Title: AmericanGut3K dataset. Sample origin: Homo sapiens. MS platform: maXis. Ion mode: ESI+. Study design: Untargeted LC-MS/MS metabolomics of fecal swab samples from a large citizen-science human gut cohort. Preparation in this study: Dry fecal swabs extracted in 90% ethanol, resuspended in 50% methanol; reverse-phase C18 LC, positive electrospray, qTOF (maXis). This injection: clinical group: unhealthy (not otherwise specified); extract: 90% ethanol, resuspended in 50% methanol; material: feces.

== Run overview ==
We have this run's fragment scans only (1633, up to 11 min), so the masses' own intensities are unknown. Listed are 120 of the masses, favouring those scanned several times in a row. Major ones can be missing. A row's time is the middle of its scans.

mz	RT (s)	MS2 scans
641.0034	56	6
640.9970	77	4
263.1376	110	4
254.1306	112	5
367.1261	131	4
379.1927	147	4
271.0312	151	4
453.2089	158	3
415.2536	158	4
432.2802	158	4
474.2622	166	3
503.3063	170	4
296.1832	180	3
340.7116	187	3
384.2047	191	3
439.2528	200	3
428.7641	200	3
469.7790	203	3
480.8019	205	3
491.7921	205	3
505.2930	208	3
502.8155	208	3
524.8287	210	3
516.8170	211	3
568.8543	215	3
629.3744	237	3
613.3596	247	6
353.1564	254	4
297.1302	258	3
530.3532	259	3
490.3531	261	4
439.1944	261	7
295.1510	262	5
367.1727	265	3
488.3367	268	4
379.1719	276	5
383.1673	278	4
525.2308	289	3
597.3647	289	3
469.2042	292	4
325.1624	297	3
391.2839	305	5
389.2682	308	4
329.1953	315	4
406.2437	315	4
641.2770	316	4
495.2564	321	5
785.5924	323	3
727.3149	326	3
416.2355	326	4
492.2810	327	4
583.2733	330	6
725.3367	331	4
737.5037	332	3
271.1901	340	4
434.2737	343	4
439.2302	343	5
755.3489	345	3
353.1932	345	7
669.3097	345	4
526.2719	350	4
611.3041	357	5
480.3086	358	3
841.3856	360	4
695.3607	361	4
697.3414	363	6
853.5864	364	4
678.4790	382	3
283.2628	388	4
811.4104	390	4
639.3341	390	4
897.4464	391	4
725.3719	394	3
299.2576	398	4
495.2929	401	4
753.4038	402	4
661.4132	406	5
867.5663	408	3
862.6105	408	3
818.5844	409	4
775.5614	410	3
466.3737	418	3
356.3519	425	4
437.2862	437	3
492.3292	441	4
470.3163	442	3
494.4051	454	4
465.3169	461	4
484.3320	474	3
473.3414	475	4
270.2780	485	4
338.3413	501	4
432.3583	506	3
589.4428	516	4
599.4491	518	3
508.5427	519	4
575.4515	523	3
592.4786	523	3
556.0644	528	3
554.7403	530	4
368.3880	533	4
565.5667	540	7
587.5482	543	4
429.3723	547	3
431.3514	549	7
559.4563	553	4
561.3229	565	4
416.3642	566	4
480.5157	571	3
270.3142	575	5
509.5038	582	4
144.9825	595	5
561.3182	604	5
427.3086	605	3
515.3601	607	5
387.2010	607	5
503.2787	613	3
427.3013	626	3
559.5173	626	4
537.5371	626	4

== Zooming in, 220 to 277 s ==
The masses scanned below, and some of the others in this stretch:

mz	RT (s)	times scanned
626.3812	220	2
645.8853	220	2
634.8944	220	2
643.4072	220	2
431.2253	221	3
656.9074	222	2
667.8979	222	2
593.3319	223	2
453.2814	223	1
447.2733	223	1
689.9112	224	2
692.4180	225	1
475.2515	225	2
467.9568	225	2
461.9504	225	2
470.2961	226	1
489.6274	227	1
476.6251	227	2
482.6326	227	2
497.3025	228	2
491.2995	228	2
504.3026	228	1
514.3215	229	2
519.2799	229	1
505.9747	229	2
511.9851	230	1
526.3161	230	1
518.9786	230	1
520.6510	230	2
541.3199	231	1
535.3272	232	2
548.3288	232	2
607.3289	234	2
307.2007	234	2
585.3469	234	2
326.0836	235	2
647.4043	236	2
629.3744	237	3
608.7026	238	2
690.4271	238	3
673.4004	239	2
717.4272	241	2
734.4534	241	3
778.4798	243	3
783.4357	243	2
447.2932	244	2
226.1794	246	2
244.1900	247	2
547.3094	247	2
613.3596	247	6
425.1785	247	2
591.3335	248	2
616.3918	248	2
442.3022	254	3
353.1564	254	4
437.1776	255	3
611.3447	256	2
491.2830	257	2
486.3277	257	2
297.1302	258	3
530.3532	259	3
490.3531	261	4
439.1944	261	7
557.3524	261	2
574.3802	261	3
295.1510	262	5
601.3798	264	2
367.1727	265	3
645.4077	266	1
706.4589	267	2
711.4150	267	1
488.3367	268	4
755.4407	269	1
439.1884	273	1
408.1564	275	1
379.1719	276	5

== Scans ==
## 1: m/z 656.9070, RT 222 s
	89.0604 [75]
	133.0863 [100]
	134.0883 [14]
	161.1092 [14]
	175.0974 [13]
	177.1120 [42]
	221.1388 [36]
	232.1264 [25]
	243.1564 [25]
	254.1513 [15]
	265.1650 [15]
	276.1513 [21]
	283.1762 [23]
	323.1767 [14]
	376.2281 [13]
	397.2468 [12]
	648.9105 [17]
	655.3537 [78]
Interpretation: Fragments with one fitting formula: 133.0863 C6H13O3+, 89.0604 C4H9O2+. Possible markers: 133.0863 (polyethylene glycol unit), 89.0604 (polyethylene glycol unit).

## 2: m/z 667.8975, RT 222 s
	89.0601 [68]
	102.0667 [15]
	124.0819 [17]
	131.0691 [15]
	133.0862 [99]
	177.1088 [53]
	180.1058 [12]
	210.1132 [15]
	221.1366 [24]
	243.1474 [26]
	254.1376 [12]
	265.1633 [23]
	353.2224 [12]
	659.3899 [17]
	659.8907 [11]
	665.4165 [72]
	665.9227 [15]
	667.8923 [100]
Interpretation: Fragments with one fitting formula: 133.0862 C6H13O3+, 89.0601 C4H9O2+. Possible markers: 133.0862 (polyethylene glycol unit), 89.0601 (polyethylene glycol unit).

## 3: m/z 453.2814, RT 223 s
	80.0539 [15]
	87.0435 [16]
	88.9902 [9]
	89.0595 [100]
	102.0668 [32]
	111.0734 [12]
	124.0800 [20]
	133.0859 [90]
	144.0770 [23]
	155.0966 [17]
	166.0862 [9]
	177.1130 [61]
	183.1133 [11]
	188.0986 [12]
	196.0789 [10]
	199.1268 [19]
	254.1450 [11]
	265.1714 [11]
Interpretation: Fragments with one fitting formula: 133.0859 C6H13O3+, 89.0595 C4H9O2+, 87.0435 C4H7O2+. Possible markers: 133.0859 (polyethylene glycol unit), 89.0595 (polyethylene glycol unit).

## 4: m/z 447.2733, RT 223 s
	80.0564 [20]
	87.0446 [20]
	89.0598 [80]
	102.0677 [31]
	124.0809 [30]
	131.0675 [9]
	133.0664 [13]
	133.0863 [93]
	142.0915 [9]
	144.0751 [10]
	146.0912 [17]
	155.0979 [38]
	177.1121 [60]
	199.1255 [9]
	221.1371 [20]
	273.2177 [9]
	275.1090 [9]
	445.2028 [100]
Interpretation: Best ion formula, uncertain: C26H39O6+. A better scan would help confirm this. (p = 0.77).
Assigned peaks: 87.0446 C4H7O2+

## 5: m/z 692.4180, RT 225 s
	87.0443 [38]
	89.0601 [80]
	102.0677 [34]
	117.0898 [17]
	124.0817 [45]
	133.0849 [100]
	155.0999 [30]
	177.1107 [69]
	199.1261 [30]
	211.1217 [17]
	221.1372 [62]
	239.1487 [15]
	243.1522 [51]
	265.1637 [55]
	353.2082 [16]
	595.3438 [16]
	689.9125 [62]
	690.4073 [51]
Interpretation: Best ion formula, uncertain: C34H62NO13+. A better scan would help confirm this. (p = 0.81).
Assigned peaks: 595.3438 C32H51O10+ | 353.2082 C23H29O3+ | 265.1637 C12H25O6+ | 239.1487 C10H23O6+ | 221.1372 C10H21O5+ | 177.1107 C8H17O4+ | 133.0849 C6H13O3+ | 117.0898 C6H13O2+ | 89.0601 C4H9O2+ | 87.0443 C4H7O2+

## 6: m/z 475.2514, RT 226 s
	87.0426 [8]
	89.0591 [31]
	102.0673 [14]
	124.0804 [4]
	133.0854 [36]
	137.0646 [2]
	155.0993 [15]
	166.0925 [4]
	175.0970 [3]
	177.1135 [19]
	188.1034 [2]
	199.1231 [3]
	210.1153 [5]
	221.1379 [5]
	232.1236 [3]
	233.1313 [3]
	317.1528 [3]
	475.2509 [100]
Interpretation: C21H40NaO10+; most likely C21H40O10 as [M+Na]+. No structure assigned. This ion alone may not settle the call. (p = 0.84).
Assigned peaks: 475.2509 precursor | 233.1313 C18H17+ | 221.1379 C10H21O5+ | 175.0970 C8H15O4+ | 133.0854 C6H13O3+ | 89.0591 C4H9O2+

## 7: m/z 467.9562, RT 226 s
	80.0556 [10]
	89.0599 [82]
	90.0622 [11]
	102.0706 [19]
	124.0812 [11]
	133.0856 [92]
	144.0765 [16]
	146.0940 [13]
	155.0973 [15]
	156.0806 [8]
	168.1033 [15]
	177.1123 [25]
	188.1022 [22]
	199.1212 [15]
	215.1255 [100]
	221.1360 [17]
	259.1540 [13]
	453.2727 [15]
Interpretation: Fragments with one fitting formula: 156.0806 C11H10N+, 89.0599 C4H9O2+. Possible markers: 89.0599 (polyethylene glycol unit).

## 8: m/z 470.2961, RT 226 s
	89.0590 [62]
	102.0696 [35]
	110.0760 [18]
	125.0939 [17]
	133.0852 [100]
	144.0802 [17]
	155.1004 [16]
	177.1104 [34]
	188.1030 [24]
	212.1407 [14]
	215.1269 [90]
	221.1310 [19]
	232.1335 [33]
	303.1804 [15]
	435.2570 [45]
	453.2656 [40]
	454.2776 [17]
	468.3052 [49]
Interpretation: Comes out with scan 6, and the two masses fit one molecule, C21H40O10, as [M+Na]+ there and [M+NH4]+ here. That would make the ion C21H44NO10+.
Assigned peaks: 453.2656 C21H41O10+ loss of NH3 | 435.2570 C21H39O9+ loss of H2O + NH3 | 232.1335 C14H18NO2+ | 221.1310 C17H17+ | 215.1269 C11H19O4+ | 133.0852 C6H13O3+ | 89.0590 C4H9O2+

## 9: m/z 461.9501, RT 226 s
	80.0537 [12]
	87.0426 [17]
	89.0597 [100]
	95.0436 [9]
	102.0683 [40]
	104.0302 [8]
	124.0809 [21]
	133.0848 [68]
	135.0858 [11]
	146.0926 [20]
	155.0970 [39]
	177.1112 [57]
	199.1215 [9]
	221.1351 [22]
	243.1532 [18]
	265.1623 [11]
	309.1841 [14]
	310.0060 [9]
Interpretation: Fragments with one fitting formula: 89.0597 C4H9O2+. Possible markers: 89.0597 (polyethylene glycol unit).

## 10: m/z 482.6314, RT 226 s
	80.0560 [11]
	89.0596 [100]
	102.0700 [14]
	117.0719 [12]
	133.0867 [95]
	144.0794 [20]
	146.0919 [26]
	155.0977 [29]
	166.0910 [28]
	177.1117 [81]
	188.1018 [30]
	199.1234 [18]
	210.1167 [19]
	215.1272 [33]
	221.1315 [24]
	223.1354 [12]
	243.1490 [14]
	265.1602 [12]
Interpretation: Fragments with one fitting formula: 89.0596 C4H9O2+. Possible markers: 89.0596 (polyethylene glycol unit).

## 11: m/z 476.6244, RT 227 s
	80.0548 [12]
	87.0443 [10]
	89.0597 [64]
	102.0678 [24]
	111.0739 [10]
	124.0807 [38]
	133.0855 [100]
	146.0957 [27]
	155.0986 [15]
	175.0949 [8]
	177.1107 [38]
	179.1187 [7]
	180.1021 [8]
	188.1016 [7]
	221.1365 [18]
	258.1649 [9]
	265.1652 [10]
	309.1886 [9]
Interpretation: Fragments with one fitting formula: 146.0957 C10H12N+, 89.0597 C4H9O2+, 87.0443 C4H7O2+. Possible markers: 89.0597 (polyethylene glycol unit).

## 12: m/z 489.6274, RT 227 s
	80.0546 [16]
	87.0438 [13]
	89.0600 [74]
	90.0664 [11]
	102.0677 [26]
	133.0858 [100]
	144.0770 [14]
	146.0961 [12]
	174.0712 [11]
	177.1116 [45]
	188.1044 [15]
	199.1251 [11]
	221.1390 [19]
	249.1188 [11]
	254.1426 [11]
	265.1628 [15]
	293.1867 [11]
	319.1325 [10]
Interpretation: Fragments with one fitting formula: 146.0961 C10H12N+, 89.0600 C4H9O2+, 87.0438 C4H7O2+. Possible markers: 89.0600 (polyethylene glycol unit).

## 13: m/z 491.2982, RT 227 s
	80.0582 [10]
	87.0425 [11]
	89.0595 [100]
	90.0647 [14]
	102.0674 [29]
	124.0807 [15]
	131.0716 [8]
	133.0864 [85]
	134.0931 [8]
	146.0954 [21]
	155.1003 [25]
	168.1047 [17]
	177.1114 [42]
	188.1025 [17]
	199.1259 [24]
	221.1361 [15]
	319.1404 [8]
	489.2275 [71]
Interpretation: Best ion formula, uncertain: C28H43O7+. A better scan would help confirm this. (p = 0.73)

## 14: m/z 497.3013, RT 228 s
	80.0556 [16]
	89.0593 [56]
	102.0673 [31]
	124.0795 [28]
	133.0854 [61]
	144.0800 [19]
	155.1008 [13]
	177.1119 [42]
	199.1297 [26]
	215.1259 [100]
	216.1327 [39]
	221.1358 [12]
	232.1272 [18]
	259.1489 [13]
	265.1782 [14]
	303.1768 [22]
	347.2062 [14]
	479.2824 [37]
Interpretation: Fragments with one fitting formula: 144.0800 C10H10N+, 89.0593 C4H9O2+. Possible markers: 89.0593 (polyethylene glycol unit).

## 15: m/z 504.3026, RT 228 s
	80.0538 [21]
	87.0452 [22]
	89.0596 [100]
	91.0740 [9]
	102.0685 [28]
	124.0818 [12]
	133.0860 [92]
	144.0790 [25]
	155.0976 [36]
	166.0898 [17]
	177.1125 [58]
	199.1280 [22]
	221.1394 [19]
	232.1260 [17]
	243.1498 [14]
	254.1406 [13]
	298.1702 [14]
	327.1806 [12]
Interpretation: The ion is C21H46NO12+. A better scan would help confirm this. (p = 0.91).
Assigned peaks: 221.1394 C13H19NO2+• | 177.1125 C8H17O4+ | 133.0860 C6H13O3+ | 89.0596 C4H9O2+

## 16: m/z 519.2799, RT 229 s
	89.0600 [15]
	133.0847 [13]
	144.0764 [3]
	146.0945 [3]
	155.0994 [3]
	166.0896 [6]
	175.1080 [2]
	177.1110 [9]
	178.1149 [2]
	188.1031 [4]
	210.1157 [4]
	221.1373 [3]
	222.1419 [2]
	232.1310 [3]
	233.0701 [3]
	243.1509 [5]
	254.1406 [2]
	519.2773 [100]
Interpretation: C25H43O11+; most likely C25H42O11 as [M+H]+. No structure assigned. A better scan would help confirm this. (p = 0.71).
Assigned peaks: 519.2773 precursor | 221.1373 C10H21O5+ | 177.1110 C8H17O4+ | 133.0847 C6H13O3+ | 89.0600 C4H9O2+
Structure candidates for C25H42O11 [M+H]+, most likely first: O=Cc1ccc(OCCOCCOCCOCCOCCOCCOCCOCCOCCO)cc1 0.17 | none of these 0.83

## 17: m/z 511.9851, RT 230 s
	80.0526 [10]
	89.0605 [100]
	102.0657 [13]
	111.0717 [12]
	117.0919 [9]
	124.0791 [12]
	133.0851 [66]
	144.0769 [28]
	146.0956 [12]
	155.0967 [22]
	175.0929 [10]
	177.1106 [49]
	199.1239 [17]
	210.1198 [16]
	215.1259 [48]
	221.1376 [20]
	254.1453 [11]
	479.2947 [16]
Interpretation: Fragments with one fitting formula: 146.0956 C10H12N+, 102.0657 C3H8N3O+, 89.0605 C4H9O2+. Possible markers: 89.0605 (polyethylene glycol unit).

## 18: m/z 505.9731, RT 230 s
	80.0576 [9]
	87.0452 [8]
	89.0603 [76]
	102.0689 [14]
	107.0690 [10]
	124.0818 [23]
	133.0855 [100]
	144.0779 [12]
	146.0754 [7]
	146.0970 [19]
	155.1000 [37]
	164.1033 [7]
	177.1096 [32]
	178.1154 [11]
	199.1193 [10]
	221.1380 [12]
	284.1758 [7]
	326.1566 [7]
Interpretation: Fragments with one fitting formula: 146.0970 C10H12N+, 89.0603 C4H9O2+. Possible markers: 89.0603 (polyethylene glycol unit).

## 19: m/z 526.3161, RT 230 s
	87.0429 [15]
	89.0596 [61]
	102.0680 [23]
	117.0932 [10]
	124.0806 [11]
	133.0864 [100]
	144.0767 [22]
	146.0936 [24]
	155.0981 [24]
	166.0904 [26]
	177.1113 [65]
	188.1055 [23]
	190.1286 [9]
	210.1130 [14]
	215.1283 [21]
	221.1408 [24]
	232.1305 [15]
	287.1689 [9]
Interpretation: Fragments with one fitting formula: 133.0864 C6H13O3+, 89.0596 C4H9O2+, 87.0429 C4H7O2+. Possible markers: 133.0864 (polyethylene glycol unit), 89.0596 (polyethylene glycol unit).

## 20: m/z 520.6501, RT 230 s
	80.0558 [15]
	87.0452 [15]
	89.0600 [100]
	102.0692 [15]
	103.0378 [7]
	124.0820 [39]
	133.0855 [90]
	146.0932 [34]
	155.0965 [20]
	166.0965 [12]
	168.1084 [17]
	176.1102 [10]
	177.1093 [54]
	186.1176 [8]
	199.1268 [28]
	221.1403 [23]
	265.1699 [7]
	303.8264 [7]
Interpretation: Fragments with one fitting formula: 166.0965 C8H12N3O+, 103.0378 C4H7O3+, 89.0600 C4H9O2+. Possible markers: 89.0600 (polyethylene glycol unit).

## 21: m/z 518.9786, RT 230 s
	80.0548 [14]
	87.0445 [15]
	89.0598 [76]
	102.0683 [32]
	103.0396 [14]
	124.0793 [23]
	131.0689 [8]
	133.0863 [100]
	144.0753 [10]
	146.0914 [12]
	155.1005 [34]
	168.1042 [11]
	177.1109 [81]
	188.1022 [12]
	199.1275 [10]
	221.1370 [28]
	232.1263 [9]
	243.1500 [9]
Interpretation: Fragments with one fitting formula: 146.0914 C5H12N3O2+, 133.0863 C6H13O3+, 103.0396 C4H7O3+, 89.0598 C4H9O2+, 87.0445 C4H7O2+. Possible markers: 133.0863 (polyethylene glycol unit), 89.0598 (polyethylene glycol unit).

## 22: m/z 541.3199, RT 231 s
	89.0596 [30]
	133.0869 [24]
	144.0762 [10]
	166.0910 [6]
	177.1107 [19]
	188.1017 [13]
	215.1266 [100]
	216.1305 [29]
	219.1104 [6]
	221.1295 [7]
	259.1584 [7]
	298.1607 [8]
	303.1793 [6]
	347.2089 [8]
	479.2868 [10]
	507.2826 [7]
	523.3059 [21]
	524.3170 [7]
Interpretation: C25H49O12+; most likely C25H48O12 as [M+H]+. No structure assigned. A better scan would help confirm this. (p = 0.87).
Assigned peaks: 479.2868 C23H43O10+ loss of C2H6O2 | 303.1793 C15H27O6+ | 215.1266 C11H19O4+ | 177.1107 C8H17O4+ | 89.0596 C4H9O2+
Structure candidates for C25H48O12 [M+H]+, most likely first: O=C(O)CCCCCCCC(=O)OCCOCCOCCOCCOCCOCCOCCOCCO (in silico) 0.15 | none of these 0.85

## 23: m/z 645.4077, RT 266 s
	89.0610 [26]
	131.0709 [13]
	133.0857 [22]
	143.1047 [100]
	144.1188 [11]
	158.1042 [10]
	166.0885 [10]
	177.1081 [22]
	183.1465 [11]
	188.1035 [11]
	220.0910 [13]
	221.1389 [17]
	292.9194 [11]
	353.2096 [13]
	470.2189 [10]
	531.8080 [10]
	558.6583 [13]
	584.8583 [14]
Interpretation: The ion is C30H61O14+. A better scan would help confirm this. Much of the strong signal is not assigned to this ion.

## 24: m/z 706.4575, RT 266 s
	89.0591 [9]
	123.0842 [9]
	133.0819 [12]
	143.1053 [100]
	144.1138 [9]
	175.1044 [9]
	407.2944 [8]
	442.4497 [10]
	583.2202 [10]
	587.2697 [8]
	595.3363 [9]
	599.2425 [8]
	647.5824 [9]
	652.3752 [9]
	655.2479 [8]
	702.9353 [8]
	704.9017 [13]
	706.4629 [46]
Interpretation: Best ion formula, uncertain: C32H68NO15+. A better scan would help confirm this. (p = 0.79).
Assigned peaks: 706.4629 precursor | 143.1053 C8H15O2+ | 89.0591 C4H9O2+

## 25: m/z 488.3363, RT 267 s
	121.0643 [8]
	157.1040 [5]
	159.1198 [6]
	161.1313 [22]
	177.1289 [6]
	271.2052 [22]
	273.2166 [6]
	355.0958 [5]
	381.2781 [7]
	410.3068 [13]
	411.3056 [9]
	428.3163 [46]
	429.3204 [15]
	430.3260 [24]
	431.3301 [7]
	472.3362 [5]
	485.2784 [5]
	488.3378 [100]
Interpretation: C29H46NO5+; most likely C29H45NO5 as [M+H]+. No structure assigned. (p = 0.88). Likely class: Steroids and steroid derivatives.
Assigned peaks: 488.3378 precursor | 428.3163 C27H42NO3+ loss of C2H4O2 | 410.3068 C27H40NO2+ loss of C2H6O3 | 381.2781 C26H37O2+ loss of C3H9NO3 | 271.2052 C19H27O+ | 161.1313 C12H17+ | 121.0643 C8H9O+
Structure candidates for C29H45NO5 [M+H]+, most likely first: CC(=O)OC1CCC2(C)C(CCC3C2CCC2(C)C3CC3OC4(OCC(C)CC4=NO)C(C)C32)C1 0.16 | CC(=O)OC1CCC2(C)C(CCC3C2CCC2(C)C3CC3OC4(CC(C)CO4)C(=NO)C(C)C32)C1 0.05 | none of these 0.79

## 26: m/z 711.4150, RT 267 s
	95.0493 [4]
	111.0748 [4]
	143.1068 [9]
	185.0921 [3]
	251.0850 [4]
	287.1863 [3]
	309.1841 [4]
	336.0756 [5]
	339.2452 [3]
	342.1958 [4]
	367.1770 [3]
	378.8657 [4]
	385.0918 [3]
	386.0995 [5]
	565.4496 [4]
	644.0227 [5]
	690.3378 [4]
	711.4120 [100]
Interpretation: Best ion formula, uncertain: C32H64NaO15+. This ion alone may not settle the call.

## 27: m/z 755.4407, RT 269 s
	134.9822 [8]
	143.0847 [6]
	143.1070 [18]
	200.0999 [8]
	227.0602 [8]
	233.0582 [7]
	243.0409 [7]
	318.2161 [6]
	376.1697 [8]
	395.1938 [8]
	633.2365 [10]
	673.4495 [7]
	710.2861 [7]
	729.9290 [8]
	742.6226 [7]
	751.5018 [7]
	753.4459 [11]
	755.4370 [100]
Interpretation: Best ion formula, uncertain: C34H68NaO16+. This ion alone may not settle the call.

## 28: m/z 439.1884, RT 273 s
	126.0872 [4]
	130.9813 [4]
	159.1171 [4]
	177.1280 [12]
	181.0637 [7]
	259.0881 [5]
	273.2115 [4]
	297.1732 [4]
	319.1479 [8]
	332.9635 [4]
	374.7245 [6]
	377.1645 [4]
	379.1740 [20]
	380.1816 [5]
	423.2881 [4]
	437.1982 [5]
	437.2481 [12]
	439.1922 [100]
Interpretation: Fragments with one fitting formula: 159.1171 C12H15+.

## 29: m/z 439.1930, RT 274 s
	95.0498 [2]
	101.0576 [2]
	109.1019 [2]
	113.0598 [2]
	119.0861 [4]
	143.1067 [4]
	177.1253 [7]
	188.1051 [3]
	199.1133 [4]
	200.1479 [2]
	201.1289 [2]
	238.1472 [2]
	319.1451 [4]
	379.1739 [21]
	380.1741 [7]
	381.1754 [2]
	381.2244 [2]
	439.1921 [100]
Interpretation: Best ion formula, uncertain: C20H32NaO9+. (p = 0.60).
Assigned peaks: 439.1921 precursor | 177.1253 C10H18NaO+ | 143.1067 C8H15O2+ | 119.0861 C9H11+ | 113.0598 C6H9O2+ | 109.1019 C8H13+ | 95.0498 C6H7O+

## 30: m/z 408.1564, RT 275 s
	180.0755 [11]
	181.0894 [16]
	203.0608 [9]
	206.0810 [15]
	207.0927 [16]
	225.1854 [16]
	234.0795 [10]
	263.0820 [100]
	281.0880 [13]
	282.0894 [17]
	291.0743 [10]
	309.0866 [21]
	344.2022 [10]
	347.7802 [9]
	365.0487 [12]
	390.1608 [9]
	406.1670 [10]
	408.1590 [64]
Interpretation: Formula candidates: C20H27NO6P+ 0.35.

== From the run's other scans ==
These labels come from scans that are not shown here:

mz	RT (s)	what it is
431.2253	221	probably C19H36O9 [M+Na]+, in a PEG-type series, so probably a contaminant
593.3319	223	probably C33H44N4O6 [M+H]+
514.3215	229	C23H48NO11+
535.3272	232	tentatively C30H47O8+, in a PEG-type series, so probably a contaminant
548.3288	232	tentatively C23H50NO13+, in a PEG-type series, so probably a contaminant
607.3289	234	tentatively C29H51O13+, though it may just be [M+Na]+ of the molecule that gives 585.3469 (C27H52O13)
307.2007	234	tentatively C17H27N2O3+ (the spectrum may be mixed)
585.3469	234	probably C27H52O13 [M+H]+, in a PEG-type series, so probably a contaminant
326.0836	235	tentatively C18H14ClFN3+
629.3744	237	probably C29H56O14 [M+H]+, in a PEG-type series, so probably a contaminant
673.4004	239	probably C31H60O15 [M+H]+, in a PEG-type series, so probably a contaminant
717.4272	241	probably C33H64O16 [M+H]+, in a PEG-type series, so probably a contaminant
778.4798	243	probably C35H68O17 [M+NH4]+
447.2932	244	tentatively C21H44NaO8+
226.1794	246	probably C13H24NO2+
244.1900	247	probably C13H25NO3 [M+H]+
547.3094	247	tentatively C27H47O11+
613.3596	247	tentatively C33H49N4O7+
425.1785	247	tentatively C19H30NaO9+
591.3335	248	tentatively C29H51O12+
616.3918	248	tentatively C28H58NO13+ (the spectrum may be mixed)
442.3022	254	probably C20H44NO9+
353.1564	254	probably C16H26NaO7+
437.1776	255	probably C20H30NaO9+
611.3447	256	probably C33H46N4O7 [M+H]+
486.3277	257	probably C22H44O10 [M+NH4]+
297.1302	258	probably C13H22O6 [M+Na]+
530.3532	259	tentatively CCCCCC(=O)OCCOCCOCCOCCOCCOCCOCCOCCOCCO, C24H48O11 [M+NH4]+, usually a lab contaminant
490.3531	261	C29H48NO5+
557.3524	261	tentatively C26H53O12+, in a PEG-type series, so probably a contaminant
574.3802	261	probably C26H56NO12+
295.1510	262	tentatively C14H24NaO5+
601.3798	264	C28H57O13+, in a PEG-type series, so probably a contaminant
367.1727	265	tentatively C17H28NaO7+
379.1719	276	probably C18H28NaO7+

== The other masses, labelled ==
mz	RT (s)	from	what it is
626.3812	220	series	probably an ethoxylated polymer, one of a series 44.026 Da apart in neutral mass
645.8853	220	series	probably an ethoxylated polymer, one of a series 44.026 Da apart in neutral mass
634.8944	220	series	probably an ethoxylated polymer, one of a series 44.026 Da apart in neutral mass
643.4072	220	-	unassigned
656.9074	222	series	probably an ethoxylated polymer, one of a series 44.026 Da apart in neutral mass
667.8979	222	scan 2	unassigned
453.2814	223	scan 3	unassigned
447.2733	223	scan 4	tentatively C26H39O6+, in a PEG-type series, so probably a contaminant
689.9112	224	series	probably an ethoxylated polymer, one of a series 44.026 Da apart in neutral mass
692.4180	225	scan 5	tentatively C34H62NO13+, in a PEG-type series, so probably a contaminant
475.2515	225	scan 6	probably C21H40O10 [M+Na]+, in a PEG-type series, so probably a contaminant
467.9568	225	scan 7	unassigned
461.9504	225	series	probably an ethoxylated polymer, one of a series 44.026 Da apart in neutral mass
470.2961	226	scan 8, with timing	probably [M+NH4]+ of the molecule that gives 475.2515 (C21H40O10), in a PEG-type series, so probably a contaminant
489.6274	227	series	probably an ethoxylated polymer, one of a series 44.026 Da apart in neutral mass
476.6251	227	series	probably an ethoxylated polymer, one of a series 44.026 Da apart in neutral mass
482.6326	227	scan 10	unassigned
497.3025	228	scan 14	unassigned
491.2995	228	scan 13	tentatively C28H43O7+, in a PEG-type series, so probably a contaminant
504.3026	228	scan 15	probably C21H46NO12+, in a PEG-type series, so probably a contaminant
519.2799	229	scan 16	probably C25H42O11 [M+H]+, in a PEG-type series, so probably a contaminant
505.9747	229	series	probably an ethoxylated polymer, one of a series 44.026 Da apart in neutral mass
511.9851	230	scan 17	unassigned
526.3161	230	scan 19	unassigned
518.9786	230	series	probably an ethoxylated polymer, one of a series 44.026 Da apart in neutral mass
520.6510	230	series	probably an ethoxylated polymer, one of a series 44.026 Da apart in neutral mass
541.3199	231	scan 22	probably C25H48O12 [M+H]+, in a PEG-type series, so probably a contaminant
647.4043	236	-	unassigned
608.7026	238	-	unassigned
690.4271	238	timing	probably [M+NH4]+ of the molecule that gives 673.4004 (C31H60O15), in a PEG-type series, so probably a contaminant
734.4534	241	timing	probably [M+NH4]+ of the molecule that gives 717.4272 (C33H64O16), in a PEG-type series, so probably a contaminant
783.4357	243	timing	probably [M+Na]+ of the molecule that gives 778.4798 (C35H68O17)
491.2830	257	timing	probably [M+Na]+ of the molecule that gives 486.3277 (C22H44O10)
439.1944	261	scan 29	tentatively C20H32NaO9+
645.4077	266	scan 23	probably C30H61O14+ (the spectrum may be mixed), in a PEG-type series, so probably a contaminant
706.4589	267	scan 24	tentatively C32H68NO15+
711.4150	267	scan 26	tentatively C32H64NaO15+
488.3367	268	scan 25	probably C29H45NO5 [M+H]+
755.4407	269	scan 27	tentatively C34H68NaO16+
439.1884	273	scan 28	unassigned
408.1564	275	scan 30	unassigned

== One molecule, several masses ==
- At 225 s, 2 masses probably come from one molecule, C21H40O10, in a PEG-type series, so probably a contaminant: 475.2515 [M+Na]+ and 470.2961 [M+NH4]+.
- At 239 s, 2 masses probably come from one molecule, C31H60O15, in a PEG-type series, so probably a contaminant: 673.4004 [M+H]+ and 690.4271 [M+NH4]+.
- At 241 s, 2 masses probably come from one molecule, C33H64O16, in a PEG-type series, so probably a contaminant: 717.4272 [M+H]+ and 734.4534 [M+NH4]+.
- At 243 s, 2 masses probably come from one molecule, C35H68O17: 778.4798 [M+NH4]+ and 783.4357 [M+Na]+.
- At 257 s, 2 masses probably come from one molecule, C22H44O10: 486.3277 [M+NH4]+ and 491.2830 [M+Na]+.